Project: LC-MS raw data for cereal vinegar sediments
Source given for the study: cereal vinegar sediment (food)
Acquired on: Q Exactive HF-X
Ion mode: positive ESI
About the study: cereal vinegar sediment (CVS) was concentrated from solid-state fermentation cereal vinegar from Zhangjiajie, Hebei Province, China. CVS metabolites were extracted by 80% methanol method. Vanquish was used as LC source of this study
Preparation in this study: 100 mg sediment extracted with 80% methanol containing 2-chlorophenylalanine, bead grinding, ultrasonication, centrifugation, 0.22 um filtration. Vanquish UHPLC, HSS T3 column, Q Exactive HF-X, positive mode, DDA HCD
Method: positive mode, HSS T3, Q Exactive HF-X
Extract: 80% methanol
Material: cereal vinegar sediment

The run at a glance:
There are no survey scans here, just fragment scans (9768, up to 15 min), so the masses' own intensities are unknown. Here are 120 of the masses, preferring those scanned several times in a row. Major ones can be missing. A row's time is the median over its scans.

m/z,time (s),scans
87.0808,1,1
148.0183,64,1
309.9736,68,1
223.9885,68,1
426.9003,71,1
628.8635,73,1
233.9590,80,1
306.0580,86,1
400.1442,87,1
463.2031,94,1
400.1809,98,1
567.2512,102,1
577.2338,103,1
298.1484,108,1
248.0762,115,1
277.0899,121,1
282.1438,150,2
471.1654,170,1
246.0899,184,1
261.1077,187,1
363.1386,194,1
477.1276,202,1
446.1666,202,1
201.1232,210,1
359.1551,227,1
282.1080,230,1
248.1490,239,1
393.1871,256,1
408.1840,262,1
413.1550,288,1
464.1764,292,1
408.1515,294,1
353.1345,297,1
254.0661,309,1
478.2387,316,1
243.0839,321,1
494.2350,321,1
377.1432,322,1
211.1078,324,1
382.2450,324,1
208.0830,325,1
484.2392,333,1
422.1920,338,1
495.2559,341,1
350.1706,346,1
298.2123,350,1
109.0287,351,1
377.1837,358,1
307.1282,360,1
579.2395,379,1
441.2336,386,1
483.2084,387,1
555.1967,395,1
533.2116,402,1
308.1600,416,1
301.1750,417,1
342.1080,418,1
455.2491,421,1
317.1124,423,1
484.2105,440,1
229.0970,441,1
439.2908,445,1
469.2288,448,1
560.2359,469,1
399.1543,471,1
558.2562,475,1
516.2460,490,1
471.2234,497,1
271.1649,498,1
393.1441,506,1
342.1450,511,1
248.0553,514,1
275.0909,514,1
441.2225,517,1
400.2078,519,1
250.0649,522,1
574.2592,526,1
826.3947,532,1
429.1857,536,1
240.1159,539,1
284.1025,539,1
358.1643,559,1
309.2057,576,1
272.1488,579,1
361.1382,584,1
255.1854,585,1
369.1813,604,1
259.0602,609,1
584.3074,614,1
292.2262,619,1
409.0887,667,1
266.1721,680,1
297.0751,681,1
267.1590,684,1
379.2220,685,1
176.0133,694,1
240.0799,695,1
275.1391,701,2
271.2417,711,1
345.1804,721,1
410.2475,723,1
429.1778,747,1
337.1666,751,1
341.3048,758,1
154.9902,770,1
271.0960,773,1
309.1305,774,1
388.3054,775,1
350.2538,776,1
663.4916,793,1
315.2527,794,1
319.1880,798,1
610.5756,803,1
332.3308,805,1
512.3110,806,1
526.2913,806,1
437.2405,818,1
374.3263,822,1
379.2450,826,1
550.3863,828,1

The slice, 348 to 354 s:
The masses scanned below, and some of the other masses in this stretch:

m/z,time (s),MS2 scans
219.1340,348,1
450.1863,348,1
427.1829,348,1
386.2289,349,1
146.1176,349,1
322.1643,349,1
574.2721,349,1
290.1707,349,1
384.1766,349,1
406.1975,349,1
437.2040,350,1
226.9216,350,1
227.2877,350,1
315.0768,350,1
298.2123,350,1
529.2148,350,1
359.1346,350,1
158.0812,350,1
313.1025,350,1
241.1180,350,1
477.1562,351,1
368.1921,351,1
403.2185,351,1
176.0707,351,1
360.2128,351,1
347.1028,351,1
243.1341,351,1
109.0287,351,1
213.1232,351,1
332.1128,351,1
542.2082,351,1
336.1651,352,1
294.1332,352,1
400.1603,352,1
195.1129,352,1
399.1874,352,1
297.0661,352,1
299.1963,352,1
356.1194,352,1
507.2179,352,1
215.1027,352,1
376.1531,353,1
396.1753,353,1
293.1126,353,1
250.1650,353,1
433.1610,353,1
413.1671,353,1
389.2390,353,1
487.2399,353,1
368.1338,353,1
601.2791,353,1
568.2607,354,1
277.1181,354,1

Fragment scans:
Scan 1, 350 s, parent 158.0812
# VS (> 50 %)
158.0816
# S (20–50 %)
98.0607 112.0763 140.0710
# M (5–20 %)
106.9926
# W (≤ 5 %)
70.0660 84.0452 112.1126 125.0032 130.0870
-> Likely formula C7H11NO3 ([M+H]+, ion C7H12NO3+). Estimated probability 0.94.
Peaks: 70.0660 C4H8N+ loss of C3H4O3 | 84.0452 C4H6NO+ loss of C3H6O2 | 98.0607 C5H8NO+ loss of C2H4O2 | 112.0763 C6H10NO+ loss of CH2O2 | 130.0870 C6H12NO2+ loss of CO | 140.0710 C7H10NO2+ loss of H2O | 158.0816 precursor

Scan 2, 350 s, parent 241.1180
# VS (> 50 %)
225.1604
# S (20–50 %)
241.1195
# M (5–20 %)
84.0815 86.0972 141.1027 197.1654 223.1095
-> Best ion formula, uncertain: C11H17N2O4+. Some main peaks are unassigned, so the spectrum may be mixed.

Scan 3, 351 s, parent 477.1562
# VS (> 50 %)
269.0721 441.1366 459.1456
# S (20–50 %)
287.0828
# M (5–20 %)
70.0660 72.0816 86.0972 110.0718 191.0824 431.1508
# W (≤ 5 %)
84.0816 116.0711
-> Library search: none. Formula candidates: C18H19F2N10O4+, score 0.81; C28H21N4O4+, score 0.17. Under C18H19F2N10O4+: fragments: 459.1456 C18H17F2N10O3+, 441.1366 C18H15F2N10O2+, 431.1508 C17H17F2N10O2+, 287.0828 C8H9F2N8O2+, 269.0721 C8H7F2N8O+, 191.0824 C10H11N2O2+, 116.0711 C5H10NO2+, 110.0718 C5H8N3+, 86.0972 C5H12N+, 84.0816 C5H10N+, 72.0816 C4H10N+, 70.0660 C4H8N+. Precursor loses 2 H2O to 441.1366.

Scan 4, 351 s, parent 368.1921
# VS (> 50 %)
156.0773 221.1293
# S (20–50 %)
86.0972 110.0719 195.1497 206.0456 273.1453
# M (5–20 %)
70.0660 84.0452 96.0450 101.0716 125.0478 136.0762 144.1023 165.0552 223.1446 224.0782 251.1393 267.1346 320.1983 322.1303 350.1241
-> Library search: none. No confident formula. Low-mass fragments fit 156.0773 C6H10N3O2+, 144.1023 C7H14NO2+, 136.0762 C8H10NO+, 110.0719 C5H8N3+, 101.0716 C4H9N2O+, 96.0450 C5H6NO+, 86.0972 C5H12N+, 84.0452 C4H6NO+.

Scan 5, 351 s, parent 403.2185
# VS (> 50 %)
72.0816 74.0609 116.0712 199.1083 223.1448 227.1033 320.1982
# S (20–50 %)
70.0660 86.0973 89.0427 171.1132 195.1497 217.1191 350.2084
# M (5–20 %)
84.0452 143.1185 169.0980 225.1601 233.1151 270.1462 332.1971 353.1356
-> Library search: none. No confident formula. Low-mass fragments fit 171.1132 C8H15N2O2+, 169.0980 C8H13N2O2+, 143.1185 C7H15N2O+, 116.0712 C5H10NO2+, 86.0973 C5H12N+, 84.0452 C4H6NO+.

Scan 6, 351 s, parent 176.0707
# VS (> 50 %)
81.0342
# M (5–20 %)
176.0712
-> Ion formula C10H10NO2+; adduct and structure open. Estimated probability 1.00.
Peaks: 81.0342 C5H5O+ loss of C5H5NO | 176.0712 precursor

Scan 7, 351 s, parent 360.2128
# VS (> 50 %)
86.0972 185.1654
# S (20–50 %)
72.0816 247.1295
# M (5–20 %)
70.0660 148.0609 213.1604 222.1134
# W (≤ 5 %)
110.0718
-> Likely formula C16H29N3O6 ([M+H]+, ion C16H30N3O6+). Estimated probability 0.96. Likely class: Polypeptides.
Peaks: 70.0660 C4H8N+ | 72.0816 C4H10N+ | 86.0972 C5H12N+ | 110.0718 C5H8N3+ | 148.0609 C5H10NO4+ | 185.1654 C10H21N2O+ | 213.1604 C11H21N2O2+ | 247.1295 C10H19N2O5+
Structure candidates for C16H29N3O6 [M+H]+, most likely first: Leu-Val-Glu, CC(C)CC(N)C(=O)NC(C(=O)NC(CCC(=O)O)C(=O)O)C(C)C: 0.18 | Ile-Val-Glu, CCC(C)C(N)C(=O)NC(C(=O)NC(CCC(=O)O)C(=O)O)C(C)C: 0.09 | Val-Leu-Glu, CC(C)CC(NC(=O)C(N)C(C)C)C(=O)NC(CCC(=O)O)C(=O)O: 0.04 | something else: 0.69

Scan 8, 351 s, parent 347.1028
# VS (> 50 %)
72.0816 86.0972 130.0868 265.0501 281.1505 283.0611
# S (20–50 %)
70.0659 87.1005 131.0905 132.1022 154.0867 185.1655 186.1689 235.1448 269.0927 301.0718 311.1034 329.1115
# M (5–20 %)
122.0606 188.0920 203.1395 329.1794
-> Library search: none. No confident formula. Low-mass fragments fit 154.0867 C8H12NO2+, 132.1022 C6H14NO2+, 130.0868 C6H12NO2+, 122.0606 C7H8NO+, 86.0972 C5H12N+, 70.0659 C4H8N+.

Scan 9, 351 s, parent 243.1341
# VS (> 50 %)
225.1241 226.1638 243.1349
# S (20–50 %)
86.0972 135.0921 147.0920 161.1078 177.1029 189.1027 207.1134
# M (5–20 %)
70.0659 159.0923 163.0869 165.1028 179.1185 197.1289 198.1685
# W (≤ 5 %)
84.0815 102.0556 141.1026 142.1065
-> Likely formula C11H18N2O4 ([M+H]+, ion C11H19N2O4+). Estimated probability 0.97.
Peaks: 70.0659 C4H8N+ | 84.0815 C5H10N+ | 86.0972 C5H12N+ | 102.0556 C4H8NO2+ | 135.0921 C8H11N2+ | 141.1026 C7H13N2O+ | 147.0920 C9H11N2+ | 159.0923 C10H11N2+ | 161.1078 C10H13N2+ | 163.0869 C9H11N2O+ | 165.1028 C9H13N2O+ loss of C2H6O3 | 177.1029 C10H13N2O+ | 179.1185 C10H15N2O+ loss of CH2O2 + H2O | 189.1027 C11H13N2O+ loss of 3 H2O | 197.1289 C10H17N2O2+ loss of CH2O2 | 207.1134 C11H15N2O2+ loss of 2 H2O | 225.1241 C11H17N2O3+ loss of H2O | 243.1349 precursor

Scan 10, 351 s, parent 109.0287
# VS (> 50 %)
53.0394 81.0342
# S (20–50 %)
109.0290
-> Ion formula C6H5O2+; adduct and structure open. Possibly formed in the source. Estimated probability 1.00.
Peaks: 53.0394 C4H5+ loss of C2O2 | 81.0342 C5H5O+ loss of CO | 109.0290 precursor

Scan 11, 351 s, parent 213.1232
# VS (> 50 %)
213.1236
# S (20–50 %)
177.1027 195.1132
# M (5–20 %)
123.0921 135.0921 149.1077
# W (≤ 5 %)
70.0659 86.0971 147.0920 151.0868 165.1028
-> Ion formula C10H17N2O3+; adduct and structure open. Estimated probability 1.00. Likely class: Diazines.
Peaks: 70.0659 C4H8N+ | 86.0971 C5H12N+ | 123.0921 C7H11N2+ loss of C3H6O3 | 135.0921 C8H11N2+ loss of C2H6O3 | 147.0920 C9H11N2+ | 149.1077 C9H13N2+ loss of CH2O2 + H2O | 151.0868 C8H11N2O+ loss of C2H6O2 | 165.1028 C9H13N2O+ loss of CH4O2 | 177.1027 C10H13N2O+ loss of 2 H2O | 195.1132 C10H15N2O2+ loss of H2O | 213.1236 precursor

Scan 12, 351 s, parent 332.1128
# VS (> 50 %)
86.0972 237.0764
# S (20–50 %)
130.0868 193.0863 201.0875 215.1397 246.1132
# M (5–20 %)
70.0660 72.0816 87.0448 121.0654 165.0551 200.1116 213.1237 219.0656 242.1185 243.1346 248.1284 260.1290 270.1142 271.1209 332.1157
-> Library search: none. Formula candidates: C17H18NO6+, score 0.78. If right, neutral C17H17NO6, [M+H]+. Under C17H18NO6+: peaks explained: 270.1142 C16H16NO3+, 260.1290 C15H18NO3+, 248.1284 C14H18NO3+, 246.1132 C14H16NO3+, 242.1185 C15H16NO2+, 237.0764 C12H13O5+, 219.0656 C12H11O4+, 193.0863 C11H13O3+, 165.0551 C9H9O3+, 130.0868 C6H12NO2+, 121.0654 C8H9O+, 87.0448 C4H7O2+, 86.0972 C5H12N+, 72.0816 C4H10N+, 70.0660 C4H8N+. Precursor loses C3H2O3 to 246.1132.

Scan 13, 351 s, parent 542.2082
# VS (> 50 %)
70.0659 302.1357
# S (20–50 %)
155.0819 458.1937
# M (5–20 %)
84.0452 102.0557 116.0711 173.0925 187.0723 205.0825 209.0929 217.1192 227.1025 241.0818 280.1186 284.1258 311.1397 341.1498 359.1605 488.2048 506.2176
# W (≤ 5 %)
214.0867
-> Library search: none. No confident formula. Low-mass fragments fit 173.0925 C7H13N2O3+, 155.0819 C7H11N2O2+, 116.0711 C5H10NO2+, 102.0557 C4H8NO2+, 84.0452 C4H6NO+, 70.0659 C4H8N+.

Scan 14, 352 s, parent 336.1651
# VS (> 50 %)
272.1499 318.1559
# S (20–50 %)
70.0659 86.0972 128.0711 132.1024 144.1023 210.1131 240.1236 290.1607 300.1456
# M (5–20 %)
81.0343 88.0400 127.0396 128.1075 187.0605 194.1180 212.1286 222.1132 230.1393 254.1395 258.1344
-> Likely formula C14H25NO8 ([M+H]+, ion C14H26NO8+). Estimated probability 0.96.
Peaks: 70.0659 C4H8N+ | 81.0343 C5H5O+ | 86.0972 C5H12N+ | 88.0400 C3H6NO2+ | 127.0396 C6H7O3+ | 128.0711 C6H10NO2+ | 128.1075 C7H14NO+ | 132.1024 C6H14NO2+ | 144.1023 C7H14NO2+ | 187.0605 C8H11O5+ | 194.1180 C11H16NO2+ | 210.1131 C11H16NO3+ | 212.1286 C11H18NO3+ | 222.1132 C12H16NO3+ | 230.1393 C11H20NO4+ | 240.1236 C12H18NO4+ | 254.1395 C13H20NO4+ | 258.1344 C12H20NO5+ loss of C2H6O3 | 272.1499 C13H22NO5+ loss of CH2O2 + H2O | 290.1607 C13H24NO6+ loss of CH2O2 | 300.1456 C14H22NO6+ loss of 2 H2O | 318.1559 C14H24NO7+ loss of H2O

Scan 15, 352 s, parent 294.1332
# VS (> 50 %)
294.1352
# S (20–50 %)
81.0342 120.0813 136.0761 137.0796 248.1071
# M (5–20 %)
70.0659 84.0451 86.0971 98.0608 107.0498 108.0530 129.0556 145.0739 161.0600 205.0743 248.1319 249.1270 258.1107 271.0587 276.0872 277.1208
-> Best ion formula, uncertain: C15H20NO5+. Estimated probability 0.72.
Peaks: 70.0659 C4H8N+ | 81.0342 C5H5O+ | 84.0451 C4H6NO+ | 86.0971 C5H12N+ | 98.0608 C5H8NO+ | 107.0498 C7H7O+ | 120.0813 C8H10N+ | 129.0556 C6H9O3+ | 136.0761 C8H10NO+ | 161.0600 C10H9O2+ | 205.0743 C11H11NO3+• | 294.1352 precursor

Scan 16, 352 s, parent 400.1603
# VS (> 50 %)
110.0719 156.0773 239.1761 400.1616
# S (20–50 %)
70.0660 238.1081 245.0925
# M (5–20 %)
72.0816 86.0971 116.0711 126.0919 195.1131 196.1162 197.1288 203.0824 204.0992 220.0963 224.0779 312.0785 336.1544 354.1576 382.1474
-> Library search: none. No confident formula. Precursor loses CH2O2 to 354.1576, C6H10O5 to 238.1081. Low-mass fragments fit 156.0773 C6H10N3O2+, 126.0919 C7H12NO+, 116.0711 C5H10NO2+, 110.0719 C5H8N3+, 86.0971 C5H12N+.

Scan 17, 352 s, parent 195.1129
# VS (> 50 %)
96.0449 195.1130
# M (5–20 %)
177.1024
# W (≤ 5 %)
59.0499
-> Ion formula C10H15N2O2+; adduct and structure open. Estimated probability 0.99.
Peaks: 59.0499 C3H7O+ | 96.0449 C5H6NO+ loss of C5H9NO | 177.1024 C10H13N2O+ loss of H2O | 195.1130 precursor

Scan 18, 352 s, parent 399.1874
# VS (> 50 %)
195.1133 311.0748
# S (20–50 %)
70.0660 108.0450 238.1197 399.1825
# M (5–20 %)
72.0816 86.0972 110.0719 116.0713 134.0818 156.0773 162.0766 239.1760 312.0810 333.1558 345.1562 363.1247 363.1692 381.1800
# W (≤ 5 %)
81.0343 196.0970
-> Best ion formula, uncertain: C17H27N4O7+. Another ion of the same compound would help confirm this. Estimated probability 0.79.
Peaks: 70.0660 C4H8N+ | 72.0816 C4H10N+ | 81.0343 C5H5O+ | 86.0972 C5H12N+ | 108.0450 C6H6NO+ | 110.0719 C5H8N3+ | 116.0713 C5H10NO2+ | 134.0818 C5H12NO3+ | 156.0773 C6H10N3O2+ | 162.0766 C6H12NO4+ | 195.1133 C10H15N2O2+ | 196.0970 C10H14NO3+ | 238.1197 C11H16N3O3+ | 239.1760 C13H23N2O2+ | 345.1562 C17H21N4O4+ loss of 3 H2O

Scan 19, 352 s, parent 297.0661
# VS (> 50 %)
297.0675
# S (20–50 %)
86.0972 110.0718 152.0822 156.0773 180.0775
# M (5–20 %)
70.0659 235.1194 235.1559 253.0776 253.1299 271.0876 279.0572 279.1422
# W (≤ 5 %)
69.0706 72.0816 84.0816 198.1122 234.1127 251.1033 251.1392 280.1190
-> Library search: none. No confident formula. Precursor loses H2O to 279.0572, CO2 to 253.0776. Low-mass fragments fit 156.0773 C6H10N3O2+, 152.0822 C7H10N3O+, 110.0718 C5H8N3+, 86.0972 C5H12N+, 84.0816 C5H10N+, 70.0659 C4H8N+, 69.0706 C5H9+.

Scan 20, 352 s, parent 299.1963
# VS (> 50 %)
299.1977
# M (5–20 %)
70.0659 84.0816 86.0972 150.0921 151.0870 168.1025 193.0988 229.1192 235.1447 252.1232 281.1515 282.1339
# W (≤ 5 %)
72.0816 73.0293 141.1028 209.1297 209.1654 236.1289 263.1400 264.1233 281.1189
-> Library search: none. No confident formula. Low-mass fragments fit 151.0870 C8H11N2O+, 150.0921 C9H12NO+, 141.1028 C7H13N2O+, 86.0972 C5H12N+, 84.0816 C5H10N+, 70.0659 C4H8N+.

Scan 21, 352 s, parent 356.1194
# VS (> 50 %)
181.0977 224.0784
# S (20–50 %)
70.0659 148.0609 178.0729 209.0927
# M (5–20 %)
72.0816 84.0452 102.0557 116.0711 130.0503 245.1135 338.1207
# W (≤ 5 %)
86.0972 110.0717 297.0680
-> Likely formula C13H17N5O7 ([M+H]+, ion C13H18N5O7+). Estimated probability 0.98.
Peaks: 70.0659 C4H8N+ | 72.0816 C4H10N+ | 84.0452 C4H6NO+ | 86.0972 C5H12N+ | 102.0557 C4H8NO2+ | 110.0717 C5H8N3+ | 116.0711 C5H10NO2+ | 130.0503 C5H8NO3+ | 148.0609 C5H10NO4+ | 178.0729 C7H8N5O+ | 181.0977 C9H13N2O2+ | 209.0927 C10H13N2O3+ | 224.0784 C8H10N5O3+ | 245.1135 C10H17N2O5+
Structure candidates for C13H17N5O7 [M+H]+, most likely first: CC(Nc1nc(O)c2ncn(C3OC(CO)C(O)C3O)c2n1)C(=O)O: 0.10 | something else: 0.90

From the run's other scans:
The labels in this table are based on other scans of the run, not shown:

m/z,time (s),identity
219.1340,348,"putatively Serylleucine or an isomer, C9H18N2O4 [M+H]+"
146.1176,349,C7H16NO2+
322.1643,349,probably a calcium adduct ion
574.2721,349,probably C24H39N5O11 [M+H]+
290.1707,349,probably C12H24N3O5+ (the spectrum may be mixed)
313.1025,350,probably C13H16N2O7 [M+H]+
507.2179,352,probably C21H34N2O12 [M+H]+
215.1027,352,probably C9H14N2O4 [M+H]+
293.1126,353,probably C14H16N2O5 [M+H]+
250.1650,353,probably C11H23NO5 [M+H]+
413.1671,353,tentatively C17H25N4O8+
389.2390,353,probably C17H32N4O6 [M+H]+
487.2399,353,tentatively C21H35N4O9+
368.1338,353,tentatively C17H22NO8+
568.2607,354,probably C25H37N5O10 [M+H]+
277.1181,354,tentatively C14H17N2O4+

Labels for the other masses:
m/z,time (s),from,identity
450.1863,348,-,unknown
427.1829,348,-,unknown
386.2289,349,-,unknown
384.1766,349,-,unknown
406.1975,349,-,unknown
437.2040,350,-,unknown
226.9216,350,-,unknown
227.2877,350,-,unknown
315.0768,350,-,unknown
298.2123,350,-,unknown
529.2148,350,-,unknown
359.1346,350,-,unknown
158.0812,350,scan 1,probably C7H11NO3 [M+H]+
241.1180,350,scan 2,tentatively C11H17N2O4+ (the spectrum may be mixed)
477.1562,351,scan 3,unknown
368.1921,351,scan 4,unknown
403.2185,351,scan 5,unknown
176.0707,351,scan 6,C10H10NO2+
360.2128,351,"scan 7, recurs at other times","probably C16H29N3O6 [M+H]+ (perhaps background, or a peak's tail)"
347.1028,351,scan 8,unknown
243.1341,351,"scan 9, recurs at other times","probably C11H18N2O4 [M+H]+ (perhaps background, or a peak's tail)"
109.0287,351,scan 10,C6H5O2+
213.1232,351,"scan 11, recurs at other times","C10H17N2O3+ (perhaps background, or a peak's tail)"
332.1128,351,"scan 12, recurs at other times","unknown (perhaps background, or a peak's tail)"
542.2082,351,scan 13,unknown
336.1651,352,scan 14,probably C14H25NO8 [M+H]+
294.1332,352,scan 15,tentatively C15H20NO5+
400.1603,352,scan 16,unknown
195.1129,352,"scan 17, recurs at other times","C10H15N2O2+ (perhaps background, or a peak's tail)"
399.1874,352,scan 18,tentatively C17H27N4O7+
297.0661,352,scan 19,unknown
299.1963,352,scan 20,unknown
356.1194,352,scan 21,probably C13H17N5O7 [M+H]+
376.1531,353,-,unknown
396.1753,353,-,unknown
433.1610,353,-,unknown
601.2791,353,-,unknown